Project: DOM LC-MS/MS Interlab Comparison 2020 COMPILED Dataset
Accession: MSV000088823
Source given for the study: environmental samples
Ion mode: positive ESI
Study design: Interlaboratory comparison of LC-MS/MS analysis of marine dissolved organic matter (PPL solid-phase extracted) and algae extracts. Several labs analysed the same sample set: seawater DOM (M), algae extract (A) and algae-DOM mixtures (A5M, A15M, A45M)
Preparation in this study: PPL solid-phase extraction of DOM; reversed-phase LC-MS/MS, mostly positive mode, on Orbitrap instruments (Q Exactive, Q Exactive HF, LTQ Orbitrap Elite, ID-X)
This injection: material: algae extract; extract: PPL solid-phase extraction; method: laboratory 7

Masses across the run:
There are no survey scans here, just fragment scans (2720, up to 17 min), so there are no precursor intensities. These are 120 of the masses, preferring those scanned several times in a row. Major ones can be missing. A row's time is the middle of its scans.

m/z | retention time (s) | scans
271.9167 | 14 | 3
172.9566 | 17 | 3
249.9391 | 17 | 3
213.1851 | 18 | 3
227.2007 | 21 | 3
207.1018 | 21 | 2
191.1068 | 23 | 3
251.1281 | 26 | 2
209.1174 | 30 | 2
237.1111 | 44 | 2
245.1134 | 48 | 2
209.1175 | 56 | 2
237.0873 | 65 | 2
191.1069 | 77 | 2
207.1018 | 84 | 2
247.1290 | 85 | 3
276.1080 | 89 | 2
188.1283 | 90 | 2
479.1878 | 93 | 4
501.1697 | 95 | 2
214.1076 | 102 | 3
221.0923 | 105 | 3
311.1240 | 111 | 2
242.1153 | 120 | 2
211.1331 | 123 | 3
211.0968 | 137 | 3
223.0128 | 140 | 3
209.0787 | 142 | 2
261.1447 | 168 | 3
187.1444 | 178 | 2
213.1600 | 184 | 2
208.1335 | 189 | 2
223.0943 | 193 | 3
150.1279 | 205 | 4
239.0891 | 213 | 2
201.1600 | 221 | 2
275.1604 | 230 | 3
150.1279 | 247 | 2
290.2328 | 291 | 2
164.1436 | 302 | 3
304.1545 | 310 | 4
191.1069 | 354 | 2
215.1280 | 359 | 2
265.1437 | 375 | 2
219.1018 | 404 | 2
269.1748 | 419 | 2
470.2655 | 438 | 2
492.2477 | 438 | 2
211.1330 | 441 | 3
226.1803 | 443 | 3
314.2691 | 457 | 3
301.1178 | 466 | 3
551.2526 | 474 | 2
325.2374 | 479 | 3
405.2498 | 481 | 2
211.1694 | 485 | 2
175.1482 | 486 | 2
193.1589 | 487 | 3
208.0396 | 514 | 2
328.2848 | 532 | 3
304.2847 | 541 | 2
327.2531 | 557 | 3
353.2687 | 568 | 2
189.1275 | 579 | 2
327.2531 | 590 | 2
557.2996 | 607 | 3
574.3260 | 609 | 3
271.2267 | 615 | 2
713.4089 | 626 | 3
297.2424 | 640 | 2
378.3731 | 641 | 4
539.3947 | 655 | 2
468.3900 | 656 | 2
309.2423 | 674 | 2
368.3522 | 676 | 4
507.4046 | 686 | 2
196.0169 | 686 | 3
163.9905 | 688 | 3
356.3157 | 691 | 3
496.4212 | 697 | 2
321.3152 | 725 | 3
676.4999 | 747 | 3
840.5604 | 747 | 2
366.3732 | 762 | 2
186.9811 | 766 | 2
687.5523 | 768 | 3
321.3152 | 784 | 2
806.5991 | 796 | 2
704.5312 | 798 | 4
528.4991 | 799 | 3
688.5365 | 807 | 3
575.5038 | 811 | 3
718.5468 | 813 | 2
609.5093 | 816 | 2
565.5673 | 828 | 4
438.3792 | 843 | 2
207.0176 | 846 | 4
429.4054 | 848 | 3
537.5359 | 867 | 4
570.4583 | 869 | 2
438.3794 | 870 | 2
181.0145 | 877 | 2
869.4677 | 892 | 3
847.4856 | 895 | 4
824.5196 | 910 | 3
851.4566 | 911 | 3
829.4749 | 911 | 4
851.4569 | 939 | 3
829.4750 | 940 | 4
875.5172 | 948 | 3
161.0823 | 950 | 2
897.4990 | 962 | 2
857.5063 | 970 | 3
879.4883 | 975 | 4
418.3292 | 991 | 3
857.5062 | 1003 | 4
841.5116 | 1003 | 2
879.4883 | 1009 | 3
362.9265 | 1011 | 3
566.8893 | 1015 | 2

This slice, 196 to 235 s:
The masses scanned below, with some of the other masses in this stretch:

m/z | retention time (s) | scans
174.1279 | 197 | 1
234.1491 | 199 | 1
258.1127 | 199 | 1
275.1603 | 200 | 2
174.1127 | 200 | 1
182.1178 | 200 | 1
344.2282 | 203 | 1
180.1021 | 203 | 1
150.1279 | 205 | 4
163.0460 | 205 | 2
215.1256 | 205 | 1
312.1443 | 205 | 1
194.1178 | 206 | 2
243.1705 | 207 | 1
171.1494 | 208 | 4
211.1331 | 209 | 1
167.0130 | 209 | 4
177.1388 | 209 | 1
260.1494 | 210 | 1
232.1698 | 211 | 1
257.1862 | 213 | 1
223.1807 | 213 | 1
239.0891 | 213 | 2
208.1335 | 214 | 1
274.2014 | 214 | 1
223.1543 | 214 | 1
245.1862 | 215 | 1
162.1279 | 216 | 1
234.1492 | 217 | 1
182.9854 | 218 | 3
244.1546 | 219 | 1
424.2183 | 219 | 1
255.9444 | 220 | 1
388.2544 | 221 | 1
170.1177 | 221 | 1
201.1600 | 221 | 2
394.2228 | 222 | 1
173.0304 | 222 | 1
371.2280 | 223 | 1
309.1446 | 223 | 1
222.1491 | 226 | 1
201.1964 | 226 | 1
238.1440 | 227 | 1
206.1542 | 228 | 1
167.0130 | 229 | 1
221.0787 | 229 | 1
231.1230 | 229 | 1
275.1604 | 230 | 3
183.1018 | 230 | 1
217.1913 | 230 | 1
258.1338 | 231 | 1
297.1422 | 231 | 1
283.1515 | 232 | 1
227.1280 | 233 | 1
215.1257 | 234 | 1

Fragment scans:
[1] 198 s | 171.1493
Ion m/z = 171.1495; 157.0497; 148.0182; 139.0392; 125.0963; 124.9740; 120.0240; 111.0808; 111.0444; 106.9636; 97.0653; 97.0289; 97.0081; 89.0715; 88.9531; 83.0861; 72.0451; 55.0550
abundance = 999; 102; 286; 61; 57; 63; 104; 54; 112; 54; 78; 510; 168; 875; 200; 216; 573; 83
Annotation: Likely formula C9H18N2O ([M+H]+, ion C9H19N2O+). Estimated probability 0.83.
Peak formulas, by exact mass:
171.1495: C9H19N2O+ precursor
125.0963: C8H13O+ loss of CH6N2
111.0808: C7H11O+ loss of C2H8N2
97.0653: C6H9O+ loss of C3H10N2
89.0715: C3H9N2O+ loss of C6H10
83.0861: C6H11+ loss of C3H8N2O
72.0451: C3H6NO+ loss of C6H13N
55.0550: C4H7+

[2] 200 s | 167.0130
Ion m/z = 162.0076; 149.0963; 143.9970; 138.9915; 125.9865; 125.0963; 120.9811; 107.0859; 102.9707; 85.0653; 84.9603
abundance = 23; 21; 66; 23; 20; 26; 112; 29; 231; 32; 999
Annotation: Reads as inorganic or metal-containing ion. Estimated probability 0.80.

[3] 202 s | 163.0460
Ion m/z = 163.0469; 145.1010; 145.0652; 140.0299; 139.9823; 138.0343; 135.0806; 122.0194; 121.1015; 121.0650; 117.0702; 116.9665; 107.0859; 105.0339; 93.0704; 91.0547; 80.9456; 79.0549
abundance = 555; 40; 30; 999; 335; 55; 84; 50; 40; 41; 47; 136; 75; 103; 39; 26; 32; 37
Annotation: Unassigned.

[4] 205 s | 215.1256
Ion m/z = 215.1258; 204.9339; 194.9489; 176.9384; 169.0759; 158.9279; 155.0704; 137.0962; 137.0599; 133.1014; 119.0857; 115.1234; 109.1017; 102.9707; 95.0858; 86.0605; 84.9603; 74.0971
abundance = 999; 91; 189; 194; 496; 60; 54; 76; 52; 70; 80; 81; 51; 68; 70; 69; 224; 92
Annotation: Composition C9H20NaO4+; not identified further. Another ion of the same compound would help confirm this.

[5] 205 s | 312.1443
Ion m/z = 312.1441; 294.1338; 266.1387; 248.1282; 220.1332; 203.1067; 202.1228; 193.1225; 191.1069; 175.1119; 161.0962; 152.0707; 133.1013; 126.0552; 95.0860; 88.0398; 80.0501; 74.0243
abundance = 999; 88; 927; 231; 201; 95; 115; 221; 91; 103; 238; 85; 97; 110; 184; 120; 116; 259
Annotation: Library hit: 3-Pyrrolidineacetic acid, 2-carboxy-4-[(1Z,3E,5R)-5-carboxy-1-methyl-1,3-hexadien-1-yl]-, (2S,3S,4S)-; C15H21NO6; [M+H]+; CC(=CC=CC(C)C(=O)O)C1CNC(C(=O)O)C1CC(=O)O. Belongs to Organic acids and derivatives > Carboxylic acids and derivatives.
Peak formulas, by exact mass:
312.1441: C15H22NO6+ precursor
294.1338: C15H20NO5+ loss of H2O
266.1387: C14H20NO4+ loss of CH2O2
248.1282: C14H18NO3+ loss of CH2O2 + H2O
220.1332: C13H18NO2+ loss of C2H4O4
203.1067: C13H15O2+
202.1228: C13H16NO+
193.1225: C12H17O2+
191.1069: C12H15O2+
175.1119: C12H15O+
161.0962: C11H13O+
152.0707: C8H10NO2+
133.1013: C10H13+
126.0552: C6H8NO2+
95.0860: C7H11+
88.0398: C3H6NO2+
80.0501: C5H6N+
74.0243: C2H4NO2+

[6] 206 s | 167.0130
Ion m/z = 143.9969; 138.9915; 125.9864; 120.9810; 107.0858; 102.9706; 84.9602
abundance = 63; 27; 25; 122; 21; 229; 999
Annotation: Reads as inorganic or metal-containing ion. Estimated probability 0.80.

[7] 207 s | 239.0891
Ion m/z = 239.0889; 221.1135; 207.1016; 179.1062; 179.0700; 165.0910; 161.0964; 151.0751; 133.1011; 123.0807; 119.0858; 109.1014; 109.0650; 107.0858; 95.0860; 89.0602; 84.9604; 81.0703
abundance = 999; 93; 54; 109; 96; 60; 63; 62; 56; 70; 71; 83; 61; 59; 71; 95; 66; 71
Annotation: Composition C10H16NaO5+; not identified further. Another ion of the same compound would help confirm this. Estimated probability 0.98.
Peak formulas, by exact mass:
239.0889: C10H16NaO5+ precursor
179.0700: C10H11O3+
165.0910: C10H13O2+
151.0751: C9H11O2+
123.0807: C8H11O+
119.0858: C9H11+
109.1014: C8H13+
109.0650: C7H9O+
107.0858: C8H11+
95.0860: C7H11+
89.0602: C4H9O2+
81.0703: C6H9+

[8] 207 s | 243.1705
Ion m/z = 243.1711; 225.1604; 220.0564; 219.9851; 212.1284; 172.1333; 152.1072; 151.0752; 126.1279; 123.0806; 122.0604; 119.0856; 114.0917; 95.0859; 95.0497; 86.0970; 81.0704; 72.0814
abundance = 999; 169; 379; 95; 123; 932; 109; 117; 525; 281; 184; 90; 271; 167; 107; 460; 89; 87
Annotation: Best ion formula, uncertain: C12H23N2O3+. Estimated probability 0.83. Class: Carboxylic acids and derivatives.
Peak formulas, by exact mass:
243.1711: C12H23N2O3+ precursor
225.1604: C12H21N2O2+ loss of H2O
212.1284: C11H18NO3+ loss of CH5N
172.1333: C9H18NO2+ loss of C3H5NO
152.1072: C9H14NO+ loss of C3H9NO2
151.0752: C9H11O2+
126.1279: C8H16N+
123.0806: C8H11O+
122.0604: C7H8NO+
119.0856: C9H11+
114.0917: C6H12NO+
95.0859: C7H11+
95.0497: C6H7O+
86.0970: C5H12N+
81.0704: C6H9+
72.0814: C4H10N+

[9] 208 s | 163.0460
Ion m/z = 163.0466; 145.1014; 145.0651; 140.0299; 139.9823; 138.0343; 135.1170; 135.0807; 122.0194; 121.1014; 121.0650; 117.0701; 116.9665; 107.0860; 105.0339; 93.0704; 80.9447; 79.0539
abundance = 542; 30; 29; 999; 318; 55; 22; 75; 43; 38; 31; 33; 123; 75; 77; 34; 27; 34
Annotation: No confident match or formula.

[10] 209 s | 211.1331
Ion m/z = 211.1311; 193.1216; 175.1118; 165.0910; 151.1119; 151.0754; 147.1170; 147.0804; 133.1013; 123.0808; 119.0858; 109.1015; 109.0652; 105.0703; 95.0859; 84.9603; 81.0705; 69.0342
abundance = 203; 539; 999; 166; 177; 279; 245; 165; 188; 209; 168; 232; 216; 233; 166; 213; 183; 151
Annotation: Likely formula C12H18O3 ([M+H]+, ion C12H19O3+). Estimated probability 0.85.
Chance of each structure for C12H18O3 [M+H]+:
Jasmonic acid, CCC=CCC1C(=O)CCC1CC(=O)O (0.17)
other (0.83)
Peak formulas, by exact mass:
211.1311: C12H19O3+ precursor
175.1118: C12H15O+ loss of 2 H2O
165.0910: C10H13O2+ loss of C2H6O
151.1119: C10H15O+ loss of C2H4O2
151.0754: C9H11O2+ loss of C3H8O
147.1170: C11H15+ loss of CH2O2 + H2O
147.0804: C10H11O+
133.1013: C10H13+ loss of C2H6O3
123.0808: C8H11O+ loss of C4H8O2
119.0858: C9H11+ loss of C3H8O3
109.1015: C8H13+
109.0652: C7H9O+
105.0703: C8H9+
95.0859: C7H11+
81.0705: C6H9+
69.0342: C4H5O+

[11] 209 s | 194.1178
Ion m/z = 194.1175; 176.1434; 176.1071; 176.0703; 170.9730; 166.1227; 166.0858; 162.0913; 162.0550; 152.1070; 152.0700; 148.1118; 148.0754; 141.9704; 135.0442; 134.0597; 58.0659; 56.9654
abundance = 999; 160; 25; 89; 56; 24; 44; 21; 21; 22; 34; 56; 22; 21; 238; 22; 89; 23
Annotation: Likely formula C11H15NO2 ([M+H]+, ion C11H16NO2+). Estimated probability 0.81.
Peak formulas, by exact mass:
194.1175: C11H16NO2+ precursor
176.1071: C11H14NO+ loss of H2O
166.1227: C10H16NO+ loss of CO
166.0858: C9H12NO2+ loss of C2H4
162.0913: C10H12NO+ loss of CH4O
152.1070: C9H14NO+ loss of C2H2O
148.1118: C10H14N+ loss of CH2O2
148.0754: C9H10NO+ loss of C2H6O
135.0442: C8H7O2+ loss of C3H9N
134.0597: C8H8NO+ loss of C3H8O
58.0659: C3H8N+

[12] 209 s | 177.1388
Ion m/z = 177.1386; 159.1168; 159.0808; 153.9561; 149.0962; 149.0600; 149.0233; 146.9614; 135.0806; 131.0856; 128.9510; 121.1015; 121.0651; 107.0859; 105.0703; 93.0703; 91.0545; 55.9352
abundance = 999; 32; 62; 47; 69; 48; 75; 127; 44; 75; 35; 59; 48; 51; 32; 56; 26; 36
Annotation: Best ion formula, uncertain: C11H17N2+. Another ion of the same compound would help confirm this.

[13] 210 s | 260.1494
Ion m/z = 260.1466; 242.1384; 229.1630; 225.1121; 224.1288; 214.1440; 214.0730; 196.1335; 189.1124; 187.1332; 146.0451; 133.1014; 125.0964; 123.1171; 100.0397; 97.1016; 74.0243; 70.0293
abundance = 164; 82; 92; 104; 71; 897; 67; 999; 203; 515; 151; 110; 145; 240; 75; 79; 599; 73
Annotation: Likely formula C12H21NO5 ([M+H]+, ion C12H22NO5+). Estimated probability 0.96.
Peak formulas, by exact mass:
242.1384: C12H20NO4+ loss of H2O
225.1121: C12H17O4+ loss of H2O + NH3
224.1288: C12H18NO3+ loss of 2 H2O
214.1440: C11H20NO3+ loss of CH2O2
196.1335: C11H18NO2+ loss of CH2O2 + H2O
189.1124: C9H17O4+ loss of C3H5NO
187.1332: C10H19O3+ loss of C2H3NO2
146.0451: C5H8NO4+
133.1014: C10H13+
125.0964: C8H13O+
123.1171: C9H15+
100.0397: C4H6NO2+
97.1016: C7H13+
74.0243: C2H4NO2+
70.0293: C3H4NO+

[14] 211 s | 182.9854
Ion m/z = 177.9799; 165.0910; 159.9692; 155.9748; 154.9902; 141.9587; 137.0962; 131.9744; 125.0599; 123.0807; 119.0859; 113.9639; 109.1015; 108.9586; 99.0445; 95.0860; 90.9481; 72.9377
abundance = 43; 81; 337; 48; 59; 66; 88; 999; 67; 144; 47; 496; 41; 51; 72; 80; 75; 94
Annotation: Probably not a sample metabolite as such: iron adduct ion, FeC5H7N2O2+. A better scan would help confirm this. Estimated probability 0.92.

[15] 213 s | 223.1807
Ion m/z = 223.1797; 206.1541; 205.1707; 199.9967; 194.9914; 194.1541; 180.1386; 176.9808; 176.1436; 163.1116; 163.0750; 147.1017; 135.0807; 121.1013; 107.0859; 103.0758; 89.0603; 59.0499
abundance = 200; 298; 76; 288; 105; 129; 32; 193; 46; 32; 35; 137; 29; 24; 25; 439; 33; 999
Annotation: Likely formula C13H22N2O ([M+H]+, ion C13H23N2O+). Estimated probability 0.76.
Peak formulas, by exact mass:
223.1797: C13H23N2O+ precursor
206.1541: C13H20NO+ loss of NH3
205.1707: C13H21N2+ loss of H2O
194.1541: C12H20NO+ loss of CH3N
176.1436: C12H18N+ loss of CH5NO
59.0499: C3H7O+

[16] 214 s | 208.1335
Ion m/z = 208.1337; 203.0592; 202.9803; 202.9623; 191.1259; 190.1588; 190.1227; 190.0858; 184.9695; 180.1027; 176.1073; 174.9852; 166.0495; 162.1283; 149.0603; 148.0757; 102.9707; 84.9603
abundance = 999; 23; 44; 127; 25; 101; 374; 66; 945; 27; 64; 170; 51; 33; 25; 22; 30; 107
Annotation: Composition C12H18NO2+; not identified further. A better scan would help confirm this.

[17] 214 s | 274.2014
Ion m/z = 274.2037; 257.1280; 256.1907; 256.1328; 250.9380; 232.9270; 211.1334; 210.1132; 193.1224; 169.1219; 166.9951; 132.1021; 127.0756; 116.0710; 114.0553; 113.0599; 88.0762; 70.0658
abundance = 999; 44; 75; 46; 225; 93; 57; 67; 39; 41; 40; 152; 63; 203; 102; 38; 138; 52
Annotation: Best ion formula, uncertain: C14H28NO4+. Estimated probability 0.58.
Peak formulas, by exact mass:
274.2037: C14H28NO4+ precursor
256.1907: C14H26NO3+ loss of H2O
211.1334: C12H19O3+
193.1224: C12H17O2+
169.1219: C10H17O2+
132.1021: C6H14NO2+
127.0756: C7H11O2+
116.0710: C5H10NO2+
114.0553: C5H8NO2+
113.0599: C6H9O2+
88.0762: C4H10NO+
70.0658: C4H8N+

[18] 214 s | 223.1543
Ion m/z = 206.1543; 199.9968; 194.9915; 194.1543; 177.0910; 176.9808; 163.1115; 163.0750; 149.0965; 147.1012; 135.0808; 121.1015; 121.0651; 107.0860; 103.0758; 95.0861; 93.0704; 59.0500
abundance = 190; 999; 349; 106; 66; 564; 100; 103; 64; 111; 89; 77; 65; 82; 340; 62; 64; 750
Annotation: Likely formula C10H22O5 ([M+H]+, ion C10H23O5+). Much of the strong signal is not assigned to this ion.

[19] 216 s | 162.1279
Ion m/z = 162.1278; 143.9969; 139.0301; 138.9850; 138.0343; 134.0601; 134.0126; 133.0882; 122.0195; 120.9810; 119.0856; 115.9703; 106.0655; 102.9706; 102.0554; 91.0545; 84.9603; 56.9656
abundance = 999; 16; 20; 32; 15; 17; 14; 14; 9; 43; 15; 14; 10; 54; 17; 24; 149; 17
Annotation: Best ion formula, uncertain: C11H16N+. May be an in-source fragment.

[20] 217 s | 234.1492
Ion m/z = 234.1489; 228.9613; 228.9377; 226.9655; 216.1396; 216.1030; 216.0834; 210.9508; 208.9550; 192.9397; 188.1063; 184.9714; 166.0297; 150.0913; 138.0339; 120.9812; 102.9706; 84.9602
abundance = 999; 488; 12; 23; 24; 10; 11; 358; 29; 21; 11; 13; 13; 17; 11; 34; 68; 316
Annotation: Reads as inorganic or metal-containing ion. Estimated probability 0.80.

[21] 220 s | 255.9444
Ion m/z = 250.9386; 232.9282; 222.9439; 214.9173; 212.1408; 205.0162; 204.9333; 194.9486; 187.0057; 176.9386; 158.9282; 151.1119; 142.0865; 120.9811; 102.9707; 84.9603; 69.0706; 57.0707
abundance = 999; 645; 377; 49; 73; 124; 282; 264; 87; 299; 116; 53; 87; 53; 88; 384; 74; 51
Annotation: Reads as inorganic or metal-containing ion. Estimated probability 0.80.

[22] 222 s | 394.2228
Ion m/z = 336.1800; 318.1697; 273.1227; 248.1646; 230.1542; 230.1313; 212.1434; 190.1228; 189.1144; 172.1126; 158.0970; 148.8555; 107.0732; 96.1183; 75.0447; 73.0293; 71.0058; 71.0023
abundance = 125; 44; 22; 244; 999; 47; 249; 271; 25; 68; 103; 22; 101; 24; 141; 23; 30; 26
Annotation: Precursor loses C6H10O4 to 248.1646. Formula candidates: C21H32NO6+ 0.84. Under C21H32NO6+: fragment formulas: 248.1646 C15H22NO2+, 230.1542 C15H20NO+, 212.1434 C15H18N+, 190.1228 C12H16NO+, 172.1126 C12H14N+, 158.0970 C11H12N+, 75.0447 C3H7O2+.

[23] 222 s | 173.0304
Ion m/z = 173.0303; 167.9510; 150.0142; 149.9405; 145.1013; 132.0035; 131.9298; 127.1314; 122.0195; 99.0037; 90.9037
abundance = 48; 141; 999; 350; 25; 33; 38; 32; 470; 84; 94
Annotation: Reads as inorganic or metal-containing ion. A better scan would help confirm this. Estimated probability 0.78.

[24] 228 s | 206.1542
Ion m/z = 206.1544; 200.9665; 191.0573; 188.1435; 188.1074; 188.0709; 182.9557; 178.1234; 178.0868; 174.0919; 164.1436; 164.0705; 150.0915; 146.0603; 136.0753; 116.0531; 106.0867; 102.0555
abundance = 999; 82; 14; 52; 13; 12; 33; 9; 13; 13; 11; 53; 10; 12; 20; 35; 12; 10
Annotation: Best ion formula, uncertain: C13H20NO+. Another ion of the same compound would help confirm this.

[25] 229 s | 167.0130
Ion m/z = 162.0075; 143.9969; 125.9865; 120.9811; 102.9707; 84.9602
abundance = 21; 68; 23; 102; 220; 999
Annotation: Reads as inorganic or metal-containing ion. Estimated probability 0.80.

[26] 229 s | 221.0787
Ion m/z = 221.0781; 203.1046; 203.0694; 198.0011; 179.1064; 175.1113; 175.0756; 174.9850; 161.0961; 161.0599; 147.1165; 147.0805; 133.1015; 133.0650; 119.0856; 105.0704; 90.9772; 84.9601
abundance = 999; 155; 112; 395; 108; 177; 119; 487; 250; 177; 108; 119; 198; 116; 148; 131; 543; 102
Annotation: Composition C10H14NaO4+; not identified further. Another ion of the same compound would help confirm this.

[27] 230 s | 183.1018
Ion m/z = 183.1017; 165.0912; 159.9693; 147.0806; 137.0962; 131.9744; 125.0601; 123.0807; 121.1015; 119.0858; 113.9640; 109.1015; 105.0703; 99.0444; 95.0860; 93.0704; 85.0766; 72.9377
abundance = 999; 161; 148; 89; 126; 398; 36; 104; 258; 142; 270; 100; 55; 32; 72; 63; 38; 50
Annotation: Composition C10H15O3+; not identified further. Estimated probability 1.00.
Peak formulas, by exact mass:
183.1017: C10H15O3+ precursor
165.0912: C10H13O2+ loss of H2O
147.0806: C10H11O+ loss of 2 H2O
137.0962: C9H13O+ loss of CH2O2
125.0601: C7H9O2+ loss of C3H6O
123.0807: C8H11O+ loss of C2H4O2
121.1015: C9H13+ loss of CH2O3
119.0858: C9H11+ loss of CH2O2 + H2O
109.1015: C8H13+ loss of C2H2O3
105.0703: C8H9+ loss of C2H6O3
99.0444: C5H7O2+ loss of C5H8O
95.0860: C7H11+ loss of C3H4O3
93.0704: C7H9+ loss of C3H6O3

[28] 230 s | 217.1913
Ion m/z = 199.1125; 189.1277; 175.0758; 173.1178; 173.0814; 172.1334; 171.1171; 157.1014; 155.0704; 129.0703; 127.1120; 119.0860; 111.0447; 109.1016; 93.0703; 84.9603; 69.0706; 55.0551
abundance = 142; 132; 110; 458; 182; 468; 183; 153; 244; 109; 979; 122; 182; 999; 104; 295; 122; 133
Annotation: Best ion formula, uncertain: C11H25N2O2+. Another ion of the same compound would help confirm this. Estimated probability 0.57.
Peak formulas, by exact mass:
172.1334: C9H18NO2+ loss of C2H7N
127.1120: C8H15O+ loss of C3H10N2O
119.0860: C9H11+
111.0447: C6H7O2+
109.1016: C8H13+
93.0703: C7H9+
69.0706: C5H9+
55.0551: C4H7+

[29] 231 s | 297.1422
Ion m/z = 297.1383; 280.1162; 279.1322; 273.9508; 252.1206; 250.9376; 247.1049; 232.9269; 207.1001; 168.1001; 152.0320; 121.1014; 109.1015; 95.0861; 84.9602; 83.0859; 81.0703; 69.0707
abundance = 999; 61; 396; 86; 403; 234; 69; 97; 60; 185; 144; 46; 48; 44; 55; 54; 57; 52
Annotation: Precursor loses NH3 to 280.1162, H2O to 279.1322, CH3NO to 252.1206, C5H7NO3 to 168.1001. Small ions: 109.1015 C8H13+, 95.0861 C7H11+, 83.0859 C6H11+, 81.0703 C6H9+.

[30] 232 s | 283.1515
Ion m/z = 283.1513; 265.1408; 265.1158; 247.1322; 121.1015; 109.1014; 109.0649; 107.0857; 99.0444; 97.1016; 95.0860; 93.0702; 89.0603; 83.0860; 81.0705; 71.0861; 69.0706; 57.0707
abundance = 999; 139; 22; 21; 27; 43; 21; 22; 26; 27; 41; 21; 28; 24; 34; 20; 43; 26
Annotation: Best ion formula, uncertain: C13H24NaO5+. This spectrum alone may not be enough to confirm it. Estimated probability 0.57.
Peak formulas, by exact mass:
283.1513: C13H24NaO5+ precursor
121.1015: C9H13+
109.1014: C8H13+
109.0649: C7H9O+
107.0857: C8H11+
99.0444: C5H7O2+
97.1016: C7H13+
95.0860: C7H11+
93.0702: C7H9+
89.0603: C4H9O2+
83.0860: C6H11+
81.0705: C6H9+
71.0861: C5H11+
69.0706: C5H9+
57.0707: C4H9+

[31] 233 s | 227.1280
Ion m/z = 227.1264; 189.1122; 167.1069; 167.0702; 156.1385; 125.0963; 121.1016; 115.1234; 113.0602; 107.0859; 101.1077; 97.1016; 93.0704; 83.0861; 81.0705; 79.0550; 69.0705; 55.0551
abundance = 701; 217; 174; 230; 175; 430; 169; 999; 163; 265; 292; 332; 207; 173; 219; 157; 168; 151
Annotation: Precursor loses C2H4O2 to 167.1069, C6H10O4 to 81.0705. Small ions: 125.0963 C8H13O+, 121.1016 C9H13+, 115.1234 C6H15N2+, 113.0602 C6H9O2+, 107.0859 C8H11+, 101.1077 C5H13N2+, 97.1016 C7H13+, 93.0704 C7H9+, 83.0861 C6H11+, 81.0705 C6H9+, 69.0705 C5H9+.

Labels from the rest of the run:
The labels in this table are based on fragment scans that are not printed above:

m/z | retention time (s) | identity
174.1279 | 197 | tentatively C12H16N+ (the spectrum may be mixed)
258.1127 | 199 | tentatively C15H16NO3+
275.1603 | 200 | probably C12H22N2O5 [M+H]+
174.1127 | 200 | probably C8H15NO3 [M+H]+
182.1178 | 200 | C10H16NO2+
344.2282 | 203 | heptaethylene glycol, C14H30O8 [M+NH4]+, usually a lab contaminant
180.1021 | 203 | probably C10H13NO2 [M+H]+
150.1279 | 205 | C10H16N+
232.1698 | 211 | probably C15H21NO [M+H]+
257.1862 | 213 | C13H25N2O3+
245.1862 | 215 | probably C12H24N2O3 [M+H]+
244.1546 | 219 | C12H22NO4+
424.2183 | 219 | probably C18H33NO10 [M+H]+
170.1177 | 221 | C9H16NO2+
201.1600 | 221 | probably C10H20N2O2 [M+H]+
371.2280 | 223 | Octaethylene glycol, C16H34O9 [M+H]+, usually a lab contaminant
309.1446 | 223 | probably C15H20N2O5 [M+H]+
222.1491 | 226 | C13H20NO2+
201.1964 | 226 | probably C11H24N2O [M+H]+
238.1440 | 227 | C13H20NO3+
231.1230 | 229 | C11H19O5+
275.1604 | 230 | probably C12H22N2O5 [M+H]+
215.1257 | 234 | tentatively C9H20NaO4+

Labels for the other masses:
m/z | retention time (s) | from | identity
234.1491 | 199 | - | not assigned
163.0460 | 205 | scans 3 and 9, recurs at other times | not assigned (perhaps background, or a peak's tail)
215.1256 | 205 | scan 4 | probably C9H20NaO4+
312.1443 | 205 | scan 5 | putatively 3-Pyrrolidineacetic acid, 2-carboxy-4-[(1Z,3E,5R)-5-carboxy-1-methyl-1,3-hexadien-1-yl]-, (2S,3S,4S)-, C15H21NO6 [M+H]+
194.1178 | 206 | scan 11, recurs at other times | probably C11H15NO2 [M+H]+ (perhaps background, or a peak's tail)
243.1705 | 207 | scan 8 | tentatively C12H23N2O3+
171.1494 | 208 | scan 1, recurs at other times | probably C9H18N2O [M+H]+ (perhaps background, or a peak's tail)
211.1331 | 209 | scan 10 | probably C12H18O3 [M+H]+
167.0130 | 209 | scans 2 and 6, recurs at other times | probably an inorganic or metal-containing ion (perhaps background, or a peak's tail)
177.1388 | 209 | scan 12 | tentatively C11H17N2+
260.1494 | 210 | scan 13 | probably C12H21NO5 [M+H]+
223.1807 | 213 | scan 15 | probably C13H22N2O [M+H]+
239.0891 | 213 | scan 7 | probably C10H16NaO5+
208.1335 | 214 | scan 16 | probably C12H18NO2+
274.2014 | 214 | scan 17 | tentatively C14H28NO4+
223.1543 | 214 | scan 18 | probably C10H22O5 [M+H]+ (the spectrum may be mixed)
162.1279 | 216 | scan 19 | tentatively C11H16N+
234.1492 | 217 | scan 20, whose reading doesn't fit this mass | not assigned
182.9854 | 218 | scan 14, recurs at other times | probably an iron adduct ion (perhaps background, or a peak's tail)
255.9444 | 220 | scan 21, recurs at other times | probably an inorganic or metal-containing ion (perhaps background, or a peak's tail)
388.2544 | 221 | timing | probably [M+NH4]+ of the molecule that gives 371.2280 (Octaethylene glycol), usually a lab contaminant
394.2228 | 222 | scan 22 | not assigned
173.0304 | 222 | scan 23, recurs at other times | probably an inorganic or metal-containing ion (perhaps background, or a peak's tail)
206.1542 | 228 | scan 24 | tentatively C13H20NO+
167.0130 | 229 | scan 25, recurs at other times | probably an inorganic or metal-containing ion (perhaps background, or a peak's tail)
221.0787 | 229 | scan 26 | probably C10H14NaO4+
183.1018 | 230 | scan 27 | C10H15O3+
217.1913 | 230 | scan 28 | tentatively C11H25N2O2+
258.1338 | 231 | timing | probably [M+H-NH3]+ of the molecule that gives 275.1604 (C12H22N2O5)
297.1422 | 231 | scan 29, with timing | probably [M+Na]+ of the molecule that gives 275.1604 (C12H22N2O5)
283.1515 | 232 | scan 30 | tentatively C13H24NaO5+
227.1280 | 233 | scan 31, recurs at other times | not assigned (perhaps background, or a peak's tail)

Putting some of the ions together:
- At 223 s, 2 masses probably come from one molecule, Octaethylene glycol (C16H34O9), usually a lab contaminant: 371.2280 [M+H]+ and 388.2544 [M+NH4]+.
- At 230 s, 3 masses probably come from one molecule, C12H22N2O5: 275.1604 [M+H]+, 297.1422 [M+Na]+ and 258.1338 [M+H-NH3]+.